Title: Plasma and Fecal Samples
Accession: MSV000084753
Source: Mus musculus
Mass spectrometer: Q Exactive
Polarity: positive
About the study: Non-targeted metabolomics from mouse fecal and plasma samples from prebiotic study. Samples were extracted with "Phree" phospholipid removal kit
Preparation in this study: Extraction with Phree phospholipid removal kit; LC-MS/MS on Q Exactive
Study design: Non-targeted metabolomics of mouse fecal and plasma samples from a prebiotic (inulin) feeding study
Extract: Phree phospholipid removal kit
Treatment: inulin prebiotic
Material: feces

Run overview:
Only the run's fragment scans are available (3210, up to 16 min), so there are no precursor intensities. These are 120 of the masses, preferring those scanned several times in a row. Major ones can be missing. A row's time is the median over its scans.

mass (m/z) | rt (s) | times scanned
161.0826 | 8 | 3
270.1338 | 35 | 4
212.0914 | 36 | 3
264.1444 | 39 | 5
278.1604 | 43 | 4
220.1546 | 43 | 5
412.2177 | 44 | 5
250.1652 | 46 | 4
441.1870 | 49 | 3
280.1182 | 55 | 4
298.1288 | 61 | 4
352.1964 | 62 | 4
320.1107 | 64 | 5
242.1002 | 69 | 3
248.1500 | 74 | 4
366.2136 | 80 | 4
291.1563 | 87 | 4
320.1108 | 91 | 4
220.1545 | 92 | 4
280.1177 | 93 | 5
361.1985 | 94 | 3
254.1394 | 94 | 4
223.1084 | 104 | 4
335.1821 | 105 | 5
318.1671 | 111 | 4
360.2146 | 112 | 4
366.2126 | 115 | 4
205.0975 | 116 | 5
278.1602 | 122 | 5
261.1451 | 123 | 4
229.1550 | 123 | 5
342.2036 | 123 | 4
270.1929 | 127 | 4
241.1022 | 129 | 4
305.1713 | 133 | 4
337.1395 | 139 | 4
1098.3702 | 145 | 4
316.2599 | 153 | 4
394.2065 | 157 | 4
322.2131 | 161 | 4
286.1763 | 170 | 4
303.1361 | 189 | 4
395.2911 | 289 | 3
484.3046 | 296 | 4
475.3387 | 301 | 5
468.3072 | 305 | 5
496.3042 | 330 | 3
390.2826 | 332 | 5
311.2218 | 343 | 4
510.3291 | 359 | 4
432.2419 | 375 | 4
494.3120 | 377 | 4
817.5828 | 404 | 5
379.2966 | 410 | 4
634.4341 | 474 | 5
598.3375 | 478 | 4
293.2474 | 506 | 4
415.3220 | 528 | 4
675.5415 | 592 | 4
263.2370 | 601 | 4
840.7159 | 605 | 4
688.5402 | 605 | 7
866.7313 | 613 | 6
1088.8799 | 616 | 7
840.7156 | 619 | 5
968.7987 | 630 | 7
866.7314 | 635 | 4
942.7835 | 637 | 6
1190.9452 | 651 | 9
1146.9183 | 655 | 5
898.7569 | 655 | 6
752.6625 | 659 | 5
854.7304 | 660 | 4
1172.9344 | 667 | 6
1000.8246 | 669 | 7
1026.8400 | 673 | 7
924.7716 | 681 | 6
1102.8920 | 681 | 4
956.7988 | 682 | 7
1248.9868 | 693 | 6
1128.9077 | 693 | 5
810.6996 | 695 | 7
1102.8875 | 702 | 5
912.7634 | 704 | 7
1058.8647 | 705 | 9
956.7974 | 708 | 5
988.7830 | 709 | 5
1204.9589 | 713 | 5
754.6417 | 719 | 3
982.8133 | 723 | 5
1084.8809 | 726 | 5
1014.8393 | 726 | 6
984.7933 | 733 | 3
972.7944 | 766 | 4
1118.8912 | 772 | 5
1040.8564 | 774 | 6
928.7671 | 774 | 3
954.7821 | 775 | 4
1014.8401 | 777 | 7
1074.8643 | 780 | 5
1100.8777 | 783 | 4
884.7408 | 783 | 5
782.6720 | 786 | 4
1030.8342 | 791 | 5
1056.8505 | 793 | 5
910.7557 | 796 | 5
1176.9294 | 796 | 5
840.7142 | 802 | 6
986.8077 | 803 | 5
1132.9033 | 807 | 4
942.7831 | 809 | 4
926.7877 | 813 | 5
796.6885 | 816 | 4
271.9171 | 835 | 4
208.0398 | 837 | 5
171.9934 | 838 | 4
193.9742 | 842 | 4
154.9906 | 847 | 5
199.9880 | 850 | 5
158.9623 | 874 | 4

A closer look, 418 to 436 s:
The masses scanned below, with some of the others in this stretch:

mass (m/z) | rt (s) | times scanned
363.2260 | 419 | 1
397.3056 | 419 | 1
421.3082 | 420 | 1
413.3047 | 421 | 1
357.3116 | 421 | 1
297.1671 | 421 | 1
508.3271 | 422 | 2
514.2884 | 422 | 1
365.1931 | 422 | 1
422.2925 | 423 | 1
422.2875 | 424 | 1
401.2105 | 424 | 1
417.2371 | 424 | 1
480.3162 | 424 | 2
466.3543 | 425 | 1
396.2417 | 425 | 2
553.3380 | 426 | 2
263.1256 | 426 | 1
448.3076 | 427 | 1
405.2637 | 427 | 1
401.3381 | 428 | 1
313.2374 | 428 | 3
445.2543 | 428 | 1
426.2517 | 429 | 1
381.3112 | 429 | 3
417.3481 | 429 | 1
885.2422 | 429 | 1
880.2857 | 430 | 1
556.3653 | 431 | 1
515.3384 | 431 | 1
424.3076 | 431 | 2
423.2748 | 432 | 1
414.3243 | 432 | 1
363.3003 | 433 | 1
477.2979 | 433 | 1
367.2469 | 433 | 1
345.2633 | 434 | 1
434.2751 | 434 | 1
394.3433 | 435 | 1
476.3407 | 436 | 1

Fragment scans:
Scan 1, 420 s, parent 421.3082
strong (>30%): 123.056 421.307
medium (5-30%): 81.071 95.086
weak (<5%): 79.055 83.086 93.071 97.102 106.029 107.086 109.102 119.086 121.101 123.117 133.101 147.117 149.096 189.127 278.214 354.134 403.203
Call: Fragments with one fitting formula: 123.056 C6H7N2O+, 95.086 C7H11+, 81.071 C6H9+. Formula candidates: C24H41N2O4+ 0.13. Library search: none.

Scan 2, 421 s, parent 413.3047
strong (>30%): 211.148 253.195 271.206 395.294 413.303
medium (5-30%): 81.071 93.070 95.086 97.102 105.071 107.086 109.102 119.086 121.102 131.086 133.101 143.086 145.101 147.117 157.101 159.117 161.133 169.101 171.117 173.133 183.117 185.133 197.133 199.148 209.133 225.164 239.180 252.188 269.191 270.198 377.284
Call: Level 3: related to the [M+H-2H2O]+ ion of trihydroxycholestanoic acid, CC(CCCC(C)C1CCC2C3C(O)CC4CC(O)CCC4(C)C3CC(O)C12C)C(=O)O, with -H2 (-2.0157 Da). That gives C27H41O3+. The link is tentative.
Peak formulas, by exact mass:
93.070 = C7H9+
95.086 = C7H11+
105.071 = C8H9+
107.086 = C8H11+
109.102 = C8H13+
119.086 = C9H11+
121.102 = C9H13+
131.086 = C10H11+
133.101 = C10H13+
143.086 = C11H11+
145.101 = C11H13+
147.117 = C11H15+
157.101 = C12H13+
159.117 = C12H15+
161.133 = C12H17+
169.101 = C13H13+
171.117 = C13H15+
173.133 = C13H17+
183.117 = C14H15+
185.133 = C14H17+
197.133 = C15H17+
199.148 = C15H19+
211.148 = C16H19+
225.164 = C17H21+
239.180 = C18H23+
252.188 = C19H24+•
253.195 = C19H25+
377.284 = C27H37O+ (2 H2O lost)
395.294 = C27H39O2+ (H2O lost)
413.303 = C27H41O3+ precursor

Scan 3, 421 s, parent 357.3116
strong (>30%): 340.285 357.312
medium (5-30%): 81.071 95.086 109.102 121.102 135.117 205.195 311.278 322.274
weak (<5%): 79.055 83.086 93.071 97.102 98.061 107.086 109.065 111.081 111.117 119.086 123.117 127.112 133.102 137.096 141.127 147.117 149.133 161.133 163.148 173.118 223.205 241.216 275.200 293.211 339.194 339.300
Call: Likely formula C20H40N2O3 ([M+H]+, ion C20H41N2O3+). (p = 0.93).
Peak formulas, by exact mass:
79.055 = C6H7+
81.071 = C6H9+
83.086 = C6H11+
93.071 = C7H9+
95.086 = C7H11+
97.102 = C7H13+
98.061 = C5H8NO+
107.086 = C8H11+
109.065 = C7H9O+
109.102 = C8H13+
111.081 = C7H11O+
111.117 = C8H15+
119.086 = C9H11+
121.102 = C9H13+
123.117 = C9H15+
127.112 = C8H15O+
133.102 = C10H13+
135.117 = C10H15+
137.096 = C9H13O+
141.127 = C9H17O+
147.117 = C11H15+
149.133 = C11H17+
161.133 = C12H17+
163.148 = C12H19+
173.118 = C9H17O3+
223.205 = C15H27O+
241.216 = C15H29O2+
322.274 = C20H36NO2+ (H2O + NH3 lost)
339.300 = C20H39N2O2+ (H2O lost)
340.285 = C20H38NO3+ (NH3 lost)
357.312 = C20H41N2O3+ precursor

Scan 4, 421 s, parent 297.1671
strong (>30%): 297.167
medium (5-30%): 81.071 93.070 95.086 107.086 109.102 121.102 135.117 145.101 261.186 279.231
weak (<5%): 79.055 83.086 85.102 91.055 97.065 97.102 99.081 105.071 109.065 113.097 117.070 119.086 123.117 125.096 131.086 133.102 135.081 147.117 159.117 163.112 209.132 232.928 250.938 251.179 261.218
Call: Likely formula C14H26O5 ([M+Na]+, ion C14H26NaO5+). This ion alone may not settle the call. (p = 0.82).
Peak formulas, by exact mass:
79.055 = C6H7+
81.071 = C6H9+
83.086 = C6H11+
85.102 = C6H13+
91.055 = C7H7+
93.070 = C7H9+
95.086 = C7H11+
97.065 = C6H9O+
97.102 = C7H13+
99.081 = C6H11O+
105.071 = C8H9+
107.086 = C8H11+
109.065 = C7H9O+
109.102 = C8H13+
113.097 = C7H13O+
117.070 = C9H9+
119.086 = C9H11+
121.102 = C9H13+
123.117 = C9H15+
125.096 = C8H13O+
131.086 = C10H11+
133.102 = C10H13+
135.081 = C9H11O+
135.117 = C10H15+
145.101 = C11H13+
147.117 = C11H15+
159.117 = C12H15+
163.112 = C11H15O+
297.167 = C14H26NaO5+ precursor

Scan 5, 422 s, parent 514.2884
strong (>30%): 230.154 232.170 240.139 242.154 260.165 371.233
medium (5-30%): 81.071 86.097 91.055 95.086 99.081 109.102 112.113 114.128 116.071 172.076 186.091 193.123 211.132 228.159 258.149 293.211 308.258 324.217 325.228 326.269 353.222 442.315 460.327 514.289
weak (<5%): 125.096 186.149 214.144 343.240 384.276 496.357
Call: Fragments with one fitting formula: 116.071 C5H10NO2+, 114.128 C7H16N+, 112.113 C7H14N+, 109.102 C8H13+, 99.081 C6H11O+, 95.086 C7H11+, 91.055 C7H7+, 86.097 C5H12N+, 81.071 C6H9+. Formula candidates: C24H46NNaO7P+ 0.26. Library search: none.

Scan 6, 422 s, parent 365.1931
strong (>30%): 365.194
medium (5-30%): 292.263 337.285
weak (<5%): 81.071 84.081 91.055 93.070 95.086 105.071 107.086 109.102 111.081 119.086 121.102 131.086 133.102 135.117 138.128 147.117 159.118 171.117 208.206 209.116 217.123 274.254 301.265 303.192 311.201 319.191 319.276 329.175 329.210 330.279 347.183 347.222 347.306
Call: Losses from the precursor: H2O to 347.183. Fragments with one fitting formula: 147.117 C11H15+, 138.128 C9H16N+, 133.102 C10H13+, 131.086 C10H11+, 121.102 C9H13+, 119.086 C9H11+, 111.081 C7H11O+, 109.102 C8H13+, 105.071 C8H9+, 95.086 C7H11+, 93.070 C7H9+, 91.055 C7H7+, 84.081 C5H10N+, 81.071 C6H9+. Possible markers: 84.081 (lysine or pipecolate immonium). No formula scored well. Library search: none.

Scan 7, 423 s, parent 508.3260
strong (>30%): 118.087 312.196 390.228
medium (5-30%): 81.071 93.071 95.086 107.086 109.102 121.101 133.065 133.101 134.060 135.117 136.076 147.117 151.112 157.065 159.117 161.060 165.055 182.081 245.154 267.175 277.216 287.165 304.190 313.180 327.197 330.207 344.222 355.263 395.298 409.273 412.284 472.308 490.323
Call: Fragments with one fitting formula: 159.117 C12H15+, 151.112 C10H15O+, 147.117 C11H15+, 136.076 C8H10NO+, 135.117 C10H15+, 133.101 C10H13+, 121.101 C9H13+, 118.087 C5H12NO2+, 109.102 C8H13+, 107.086 C8H11+, 95.086 C7H11+, 93.071 C7H9+, 81.071 C6H9+. No formula scored well. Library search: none.

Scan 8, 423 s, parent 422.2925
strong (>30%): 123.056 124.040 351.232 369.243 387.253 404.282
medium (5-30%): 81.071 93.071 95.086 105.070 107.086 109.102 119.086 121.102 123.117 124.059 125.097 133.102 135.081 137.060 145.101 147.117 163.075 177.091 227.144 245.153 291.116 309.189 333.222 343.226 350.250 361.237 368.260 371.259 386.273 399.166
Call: Tentative composition C24H40NO5+. This scan alone may not settle the call. (p = 0.69).
Peak formulas, by exact mass:
81.071 = C6H9+
93.071 = C7H9+
95.086 = C7H11+
105.070 = C8H9+
107.086 = C8H11+
109.102 = C8H13+
119.086 = C9H11+
121.102 = C9H13+
123.117 = C9H15+
125.097 = C8H13O+
133.102 = C10H13+
135.081 = C9H11O+
137.060 = C8H9O2+
145.101 = C11H13+
147.117 = C11H15+
163.075 = C10H11O2+
177.091 = C11H13O2+
227.144 = C16H19O+
333.222 = C24H29O+
343.226 = C22H31O3+
350.250 = C24H32NO+
351.232 = C24H31O2+
361.237 = C22H33O4+ (C2H7NO lost)
368.260 = C24H34NO2+ (3 H2O lost)
369.243 = C24H33O3+ (2 H2O + NH3 lost)
387.253 = C24H35O4+ (H2O + NH3 lost)

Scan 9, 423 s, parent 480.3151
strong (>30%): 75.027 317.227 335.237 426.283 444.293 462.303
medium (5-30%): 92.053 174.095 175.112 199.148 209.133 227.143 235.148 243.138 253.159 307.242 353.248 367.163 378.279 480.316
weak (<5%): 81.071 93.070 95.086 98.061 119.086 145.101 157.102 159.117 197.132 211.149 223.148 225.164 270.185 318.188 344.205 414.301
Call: Composition C27H46NO4S+; not identified further. (p = 0.99). Likely class: Steroids and steroid derivatives.
Peak formulas, by exact mass:
75.027 = C3H7S+
92.053 = C3H10NS+
95.086 = C7H11+
98.061 = C5H8NO+
119.086 = C9H11+
157.102 = C12H13+
159.117 = C12H15+
174.095 = C8H16NOS+
175.112 = C12H15O+
197.132 = C15H17+
199.148 = C15H19+
209.133 = C16H17+
223.148 = C17H19+
225.164 = C17H21+
227.143 = C16H19O+
235.148 = C18H19+
243.138 = C16H19O2+
253.159 = C18H21O+
317.227 = C24H29+
335.237 = C24H31O+
353.248 = C24H33O2+
378.279 = C26H36NO+
426.283 = C27H40NOS+ (3 H2O lost)
444.293 = C27H42NO2S+ (2 H2O lost)
462.303 = C27H44NO3S+ (H2O lost)
480.316 = C27H46NO4S+ precursor

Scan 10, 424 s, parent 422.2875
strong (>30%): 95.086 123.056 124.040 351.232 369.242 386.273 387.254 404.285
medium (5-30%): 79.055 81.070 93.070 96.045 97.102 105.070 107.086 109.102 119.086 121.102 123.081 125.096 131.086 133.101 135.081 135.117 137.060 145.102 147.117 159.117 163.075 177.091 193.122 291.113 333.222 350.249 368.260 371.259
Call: Fragments with one fitting formula: 159.117 C12H15+, 147.117 C11H15+, 145.102 C11H13+, 135.117 C10H15+, 135.081 C9H11O+, 133.101 C10H13+, 131.086 C10H11+, 125.096 C8H13O+, 124.040 C6H6NO2+, 123.081 C8H11O+, 123.056 C6H7N2O+, 121.102 C9H13+, 119.086 C9H11+, 109.102 C8H13+, 107.086 C8H11+, 105.070 C8H9+, 97.102 C7H13+, 96.045 C5H6NO+, 95.086 C7H11+, 93.070 C7H9+, 81.070 C6H9+, 79.055 C6H7+. No formula scored well. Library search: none.

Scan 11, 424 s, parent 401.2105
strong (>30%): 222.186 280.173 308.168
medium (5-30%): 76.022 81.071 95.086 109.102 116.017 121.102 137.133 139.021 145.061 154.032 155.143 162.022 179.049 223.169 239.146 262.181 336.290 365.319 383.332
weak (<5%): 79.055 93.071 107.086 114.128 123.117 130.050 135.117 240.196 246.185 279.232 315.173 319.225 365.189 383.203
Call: Likely formula C19H32N2O5S ([M+H]+, ion C19H33N2O5S+). (p = 0.80). Likely class: Carboxylic acids and derivatives.
Peak formulas, by exact mass:
76.022 = C2H6NS+
81.071 = C6H9+
93.071 = C7H9+
95.086 = C7H11+
109.102 = C8H13+
116.017 = C4H6NOS+
121.102 = C9H13+
135.117 = C10H15+
137.133 = C10H17+
139.021 = C7H7OS+
145.061 = C5H9N2O3+
154.032 = C7H8NOS+
155.143 = C10H19O+
162.022 = C5H8NO3S+
222.186 = C14H24NO+
223.169 = C14H23O2+
239.146 = C14H23OS+
240.196 = C14H26NO2+
246.185 = C16H24NO+
262.181 = C16H24NO2+
279.232 = C18H31O2+
280.173 = C16H26NOS+
308.168 = C17H26NO2S+ (C2H7NO3 lost)
315.173 = C15H27N2O3S+ (C4H6O2 lost)
365.189 = C19H29N2O3S+ (2 H2O lost)

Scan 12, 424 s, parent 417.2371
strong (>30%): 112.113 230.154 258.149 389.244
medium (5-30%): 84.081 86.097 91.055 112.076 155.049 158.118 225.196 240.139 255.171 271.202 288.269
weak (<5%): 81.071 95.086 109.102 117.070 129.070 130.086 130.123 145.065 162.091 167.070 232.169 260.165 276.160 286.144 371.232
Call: Losses from the precursor: CO to 389.244. Fragments with one fitting formula: 112.113 C7H14N+, 112.076 C6H10NO+, 91.055 C7H7+, 86.097 C5H12N+, 84.081 C5H10N+. Possible markers: 91.055 (benzyl or tropylium), 86.097 (leucine or isoleucine immonium). Formula candidates: C23H33N2O5+ 0.29. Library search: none.

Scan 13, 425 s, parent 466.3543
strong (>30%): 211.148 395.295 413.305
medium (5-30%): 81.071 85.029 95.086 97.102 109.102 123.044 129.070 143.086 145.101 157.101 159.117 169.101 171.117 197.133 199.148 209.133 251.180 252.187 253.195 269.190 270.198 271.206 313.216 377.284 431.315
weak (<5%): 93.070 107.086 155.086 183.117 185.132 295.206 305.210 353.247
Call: Level 3: related to the [M+NH4]+ ion of trihydroxycholestanoic acid, CC(CCCC(C)C1CCC2C3C(O)CC4CC(O)CCC4(C)C3CC(O)C12C)C(=O)O, with -H2 (-2.0157 Da). That gives C27H44O5 ([M+NH4]+). Reads as two fewer hydrogens (one more ring or double bond). Treat the relationship as a lead only.
Peak formulas, by exact mass:
81.071 = C6H9+
93.070 = C7H9+
95.086 = C7H11+
97.102 = C7H13+
107.086 = C8H11+
109.102 = C8H13+
129.070 = C10H9+
143.086 = C11H11+
145.101 = C11H13+
155.086 = C12H11+
157.101 = C12H13+
159.117 = C12H15+
169.101 = C13H13+
171.117 = C13H15+
183.117 = C14H15+
185.132 = C14H17+
197.133 = C15H17+
199.148 = C15H19+
211.148 = C16H19+
251.180 = C19H23+
253.195 = C19H25+
377.284 = C27H37O+
395.295 = C27H39O2+
413.305 = C27H41O3+ (2 H2O + NH3 lost)
431.315 = C27H43O4+ (H2O + NH3 lost)

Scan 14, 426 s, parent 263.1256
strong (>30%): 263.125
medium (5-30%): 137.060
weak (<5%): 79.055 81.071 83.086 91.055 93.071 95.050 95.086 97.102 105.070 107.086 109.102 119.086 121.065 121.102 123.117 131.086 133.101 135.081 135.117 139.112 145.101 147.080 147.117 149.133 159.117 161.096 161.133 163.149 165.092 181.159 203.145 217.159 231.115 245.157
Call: Composition C13H20NaO4+; not identified further. This ion alone may not settle the call. (p = 0.97).
Peak formulas, by exact mass:
79.055 = C6H7+
81.071 = C6H9+
83.086 = C6H11+
91.055 = C7H7+
93.071 = C7H9+
95.050 = C6H7O+
95.086 = C7H11+
97.102 = C7H13+
105.070 = C8H9+
107.086 = C8H11+
109.102 = C8H13+
119.086 = C9H11+
121.065 = C8H9O+
121.102 = C9H13+
123.117 = C9H15+
131.086 = C10H11+
133.101 = C10H13+
135.081 = C9H11O+
135.117 = C10H15+
137.060 = C8H9O2+
139.112 = C9H15O+
145.101 = C11H13+
147.080 = C10H11O+
147.117 = C11H15+
149.133 = C11H17+
159.117 = C12H15+
161.096 = C11H13O+
161.133 = C12H17+
165.092 = C10H13O2+ (C3H7NaO2 lost)
263.125 = C13H20NaO4+ precursor

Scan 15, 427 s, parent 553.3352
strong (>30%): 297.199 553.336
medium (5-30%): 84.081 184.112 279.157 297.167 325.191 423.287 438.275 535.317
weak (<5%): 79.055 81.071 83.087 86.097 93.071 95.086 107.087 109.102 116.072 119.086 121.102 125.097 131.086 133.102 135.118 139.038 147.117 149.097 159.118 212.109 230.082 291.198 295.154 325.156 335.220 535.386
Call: Fragments with one fitting formula: 133.102 C10H13+, 121.102 C9H13+, 95.086 C7H11+, 84.081 C5H10N+, 81.071 C6H9+. No formula scored well. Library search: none.

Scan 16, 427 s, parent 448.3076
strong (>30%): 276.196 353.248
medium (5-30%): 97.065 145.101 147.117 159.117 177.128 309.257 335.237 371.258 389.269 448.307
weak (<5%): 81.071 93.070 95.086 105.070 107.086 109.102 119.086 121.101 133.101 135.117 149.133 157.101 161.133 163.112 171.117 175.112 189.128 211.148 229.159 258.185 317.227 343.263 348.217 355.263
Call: Likely formula C26H41NO5 ([M+H]+, ion C26H42NO5+). This scan alone may not settle the call. (p = 0.71).
Peak formulas, by exact mass:
95.086 = C7H11+
97.065 = C6H9O+
119.086 = C9H11+
133.101 = C10H13+
145.101 = C11H13+
147.117 = C11H15+
157.101 = C12H13+
159.117 = C12H15+
177.128 = C12H17O+
189.128 = C13H17O+
229.159 = C16H21O+
258.185 = C17H24NO+
276.196 = C17H26NO2+
309.257 = C23H33+
335.237 = C24H31O+
348.217 = C20H30NO4+
353.248 = C24H33O2+
355.263 = C24H35O2+ (C2H7NO3 lost)
371.258 = C24H35O3+ (C2H7NO2 lost)
389.269 = C24H37O4+ (C2H5NO lost)
448.307 = C26H42NO5+ precursor

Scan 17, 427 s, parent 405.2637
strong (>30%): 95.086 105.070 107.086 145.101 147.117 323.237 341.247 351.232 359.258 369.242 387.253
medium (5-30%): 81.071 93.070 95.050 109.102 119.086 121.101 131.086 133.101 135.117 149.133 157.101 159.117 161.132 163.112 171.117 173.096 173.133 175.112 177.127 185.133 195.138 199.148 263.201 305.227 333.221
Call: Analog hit: 12-Ketolithocholic acid | CC(CCC(=O)O)C1CCC2C3CCC4CC(O)CCC4(C)C3CC(=O)C12C | [M+H]+ | delta +13.9793 | +O -H2. Formula C24H36O5, [M+H]+. The scaffold is a hypothesis.
Peak formulas, by exact mass:
81.071 = C6H9+
93.070 = C7H9+
95.050 = C6H7O+
95.086 = C7H11+
105.070 = C8H9+
107.086 = C8H11+
109.102 = C8H13+
119.086 = C9H11+
121.101 = C9H13+
131.086 = C10H11+
133.101 = C10H13+
135.117 = C10H15+
145.101 = C11H13+
147.117 = C11H15+
149.133 = C11H17+
157.101 = C12H13+
159.117 = C12H15+
161.132 = C12H17+
163.112 = C11H15O+
171.117 = C13H15+
173.096 = C12H13O+
173.133 = C13H17+
175.112 = C12H15O+
177.127 = C12H17O+
185.133 = C14H17+
199.148 = C15H19+
323.237 = C23H31O+
333.221 = C24H29O+
341.247 = C23H33O2+ (CH2O2 + H2O lost)
351.232 = C24H31O2+ (3 H2O lost)
369.242 = C24H33O3+ (2 H2O lost)
387.253 = C24H35O4+ (H2O lost)

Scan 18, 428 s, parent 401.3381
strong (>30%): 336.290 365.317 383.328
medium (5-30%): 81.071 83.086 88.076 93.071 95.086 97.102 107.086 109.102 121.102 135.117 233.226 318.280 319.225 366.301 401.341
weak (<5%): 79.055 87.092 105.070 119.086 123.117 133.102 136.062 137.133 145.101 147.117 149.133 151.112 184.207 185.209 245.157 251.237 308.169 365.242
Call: Composition C22H45N2O4+; not identified further. (p = 0.99).
Peak formulas, by exact mass:
81.071 = C6H9+
83.086 = C6H11+
88.076 = C4H10NO+
93.071 = C7H9+
95.086 = C7H11+
97.102 = C7H13+
107.086 = C8H11+
109.102 = C8H13+
121.102 = C9H13+
123.117 = C9H15+
135.117 = C10H15+
149.133 = C11H17+
318.280 = C21H36NO+
336.290 = C21H38NO2+
365.317 = C22H41N2O2+ (2 H2O lost)
366.301 = C22H40NO3+ (H2O + NH3 lost)
383.328 = C22H43N2O3+ (H2O lost)
401.341 = C22H45N2O4+ precursor

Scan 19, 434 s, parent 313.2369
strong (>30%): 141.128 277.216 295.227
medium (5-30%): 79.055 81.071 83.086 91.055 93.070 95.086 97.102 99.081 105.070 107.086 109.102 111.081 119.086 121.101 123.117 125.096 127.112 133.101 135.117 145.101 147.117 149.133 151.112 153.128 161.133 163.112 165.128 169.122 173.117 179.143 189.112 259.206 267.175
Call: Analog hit: FA 18:2;O | [M+H]+ | delta +15.9949 | +O. So [M+H]+ of C18H32O4. The scaffold is a hypothesis.
Peak formulas, by exact mass:
79.055 = C6H7+
81.071 = C6H9+
83.086 = C6H11+
93.070 = C7H9+
95.086 = C7H11+
97.102 = C7H13+
99.081 = C6H11O+
105.070 = C8H9+
107.086 = C8H11+
109.102 = C8H13+
111.081 = C7H11O+
119.086 = C9H11+
121.101 = C9H13+
123.117 = C9H15+
125.096 = C8H13O+
127.112 = C8H15O+
133.101 = C10H13+
135.117 = C10H15+
145.101 = C11H13+
147.117 = C11H15+
149.133 = C11H17+
151.112 = C10H15O+
153.128 = C10H17O+
161.133 = C12H17+
163.112 = C11H15O+
165.128 = C11H17O+
169.122 = C10H17O2+
179.143 = C12H19O+
259.206 = C18H27O+ (3 H2O lost)
277.216 = C18H29O2+ (2 H2O lost)
295.227 = C18H31O3+ (H2O lost)

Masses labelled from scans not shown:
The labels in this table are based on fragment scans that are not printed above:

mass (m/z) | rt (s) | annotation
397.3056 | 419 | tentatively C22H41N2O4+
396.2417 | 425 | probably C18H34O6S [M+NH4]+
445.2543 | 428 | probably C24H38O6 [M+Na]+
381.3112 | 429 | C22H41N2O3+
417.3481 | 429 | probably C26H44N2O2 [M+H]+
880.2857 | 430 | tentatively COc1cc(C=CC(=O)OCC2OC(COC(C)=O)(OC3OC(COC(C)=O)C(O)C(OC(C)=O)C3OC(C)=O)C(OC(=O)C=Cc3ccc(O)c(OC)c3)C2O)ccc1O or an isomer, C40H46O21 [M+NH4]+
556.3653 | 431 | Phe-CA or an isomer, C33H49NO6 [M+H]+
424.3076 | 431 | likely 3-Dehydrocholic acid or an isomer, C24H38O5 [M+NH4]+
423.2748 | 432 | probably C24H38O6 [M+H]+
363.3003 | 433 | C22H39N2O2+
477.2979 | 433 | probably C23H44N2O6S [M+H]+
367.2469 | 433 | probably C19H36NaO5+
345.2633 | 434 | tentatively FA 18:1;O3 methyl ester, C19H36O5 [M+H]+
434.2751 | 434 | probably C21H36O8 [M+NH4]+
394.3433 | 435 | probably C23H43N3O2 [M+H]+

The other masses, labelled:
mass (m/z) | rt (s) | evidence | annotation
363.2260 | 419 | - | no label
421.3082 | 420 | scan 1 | no label
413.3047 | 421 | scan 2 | C27H41O3+
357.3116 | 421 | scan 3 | probably C20H40N2O3 [M+H]+
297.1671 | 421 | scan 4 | probably C14H26O5 [M+Na]+
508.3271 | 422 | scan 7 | no label
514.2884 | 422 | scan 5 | no label
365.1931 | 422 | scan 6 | no label
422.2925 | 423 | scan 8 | tentatively C24H40NO5+
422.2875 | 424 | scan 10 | no label
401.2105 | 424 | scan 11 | probably C19H32N2O5S [M+H]+
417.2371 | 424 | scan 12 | no label
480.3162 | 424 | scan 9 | C27H46NO4S+
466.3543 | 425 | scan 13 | probably C27H44O5 [M+NH4]+
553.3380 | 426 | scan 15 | no label
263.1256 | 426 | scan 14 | probably C13H20NaO4+
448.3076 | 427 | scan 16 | probably C26H41NO5 [M+H]+
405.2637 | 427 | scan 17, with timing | probably [M+H-H2O]+ of the molecule that gives 423.2748 (C24H38O6)
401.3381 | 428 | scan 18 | C22H45N2O4+
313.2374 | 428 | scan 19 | probably C18H32O4 [M+H]+
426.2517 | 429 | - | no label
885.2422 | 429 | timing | probably [M+Na]+ of the molecule that gives 880.2857 (C40H46O21)
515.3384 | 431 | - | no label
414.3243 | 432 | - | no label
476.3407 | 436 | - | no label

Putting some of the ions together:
- At 430 s, 2 masses probably come from one molecule, tentatively COc1cc(C=CC(=O)OCC2OC(COC(C)=O)(OC3OC(COC(C)=O)C(O)C(OC(C)=O)C3OC(C)=O)C(OC(=O)C=Cc3ccc(O)c(OC)c3)C2O)ccc1O or an isomer (C40H46O21): 880.2857 [M+NH4]+ and 885.2422 [M+Na]+.
- At 432 s, 2 masses probably come from one molecule, C24H38O6: 423.2748 [M+H]+ and 405.2637 [M+H-H2O]+.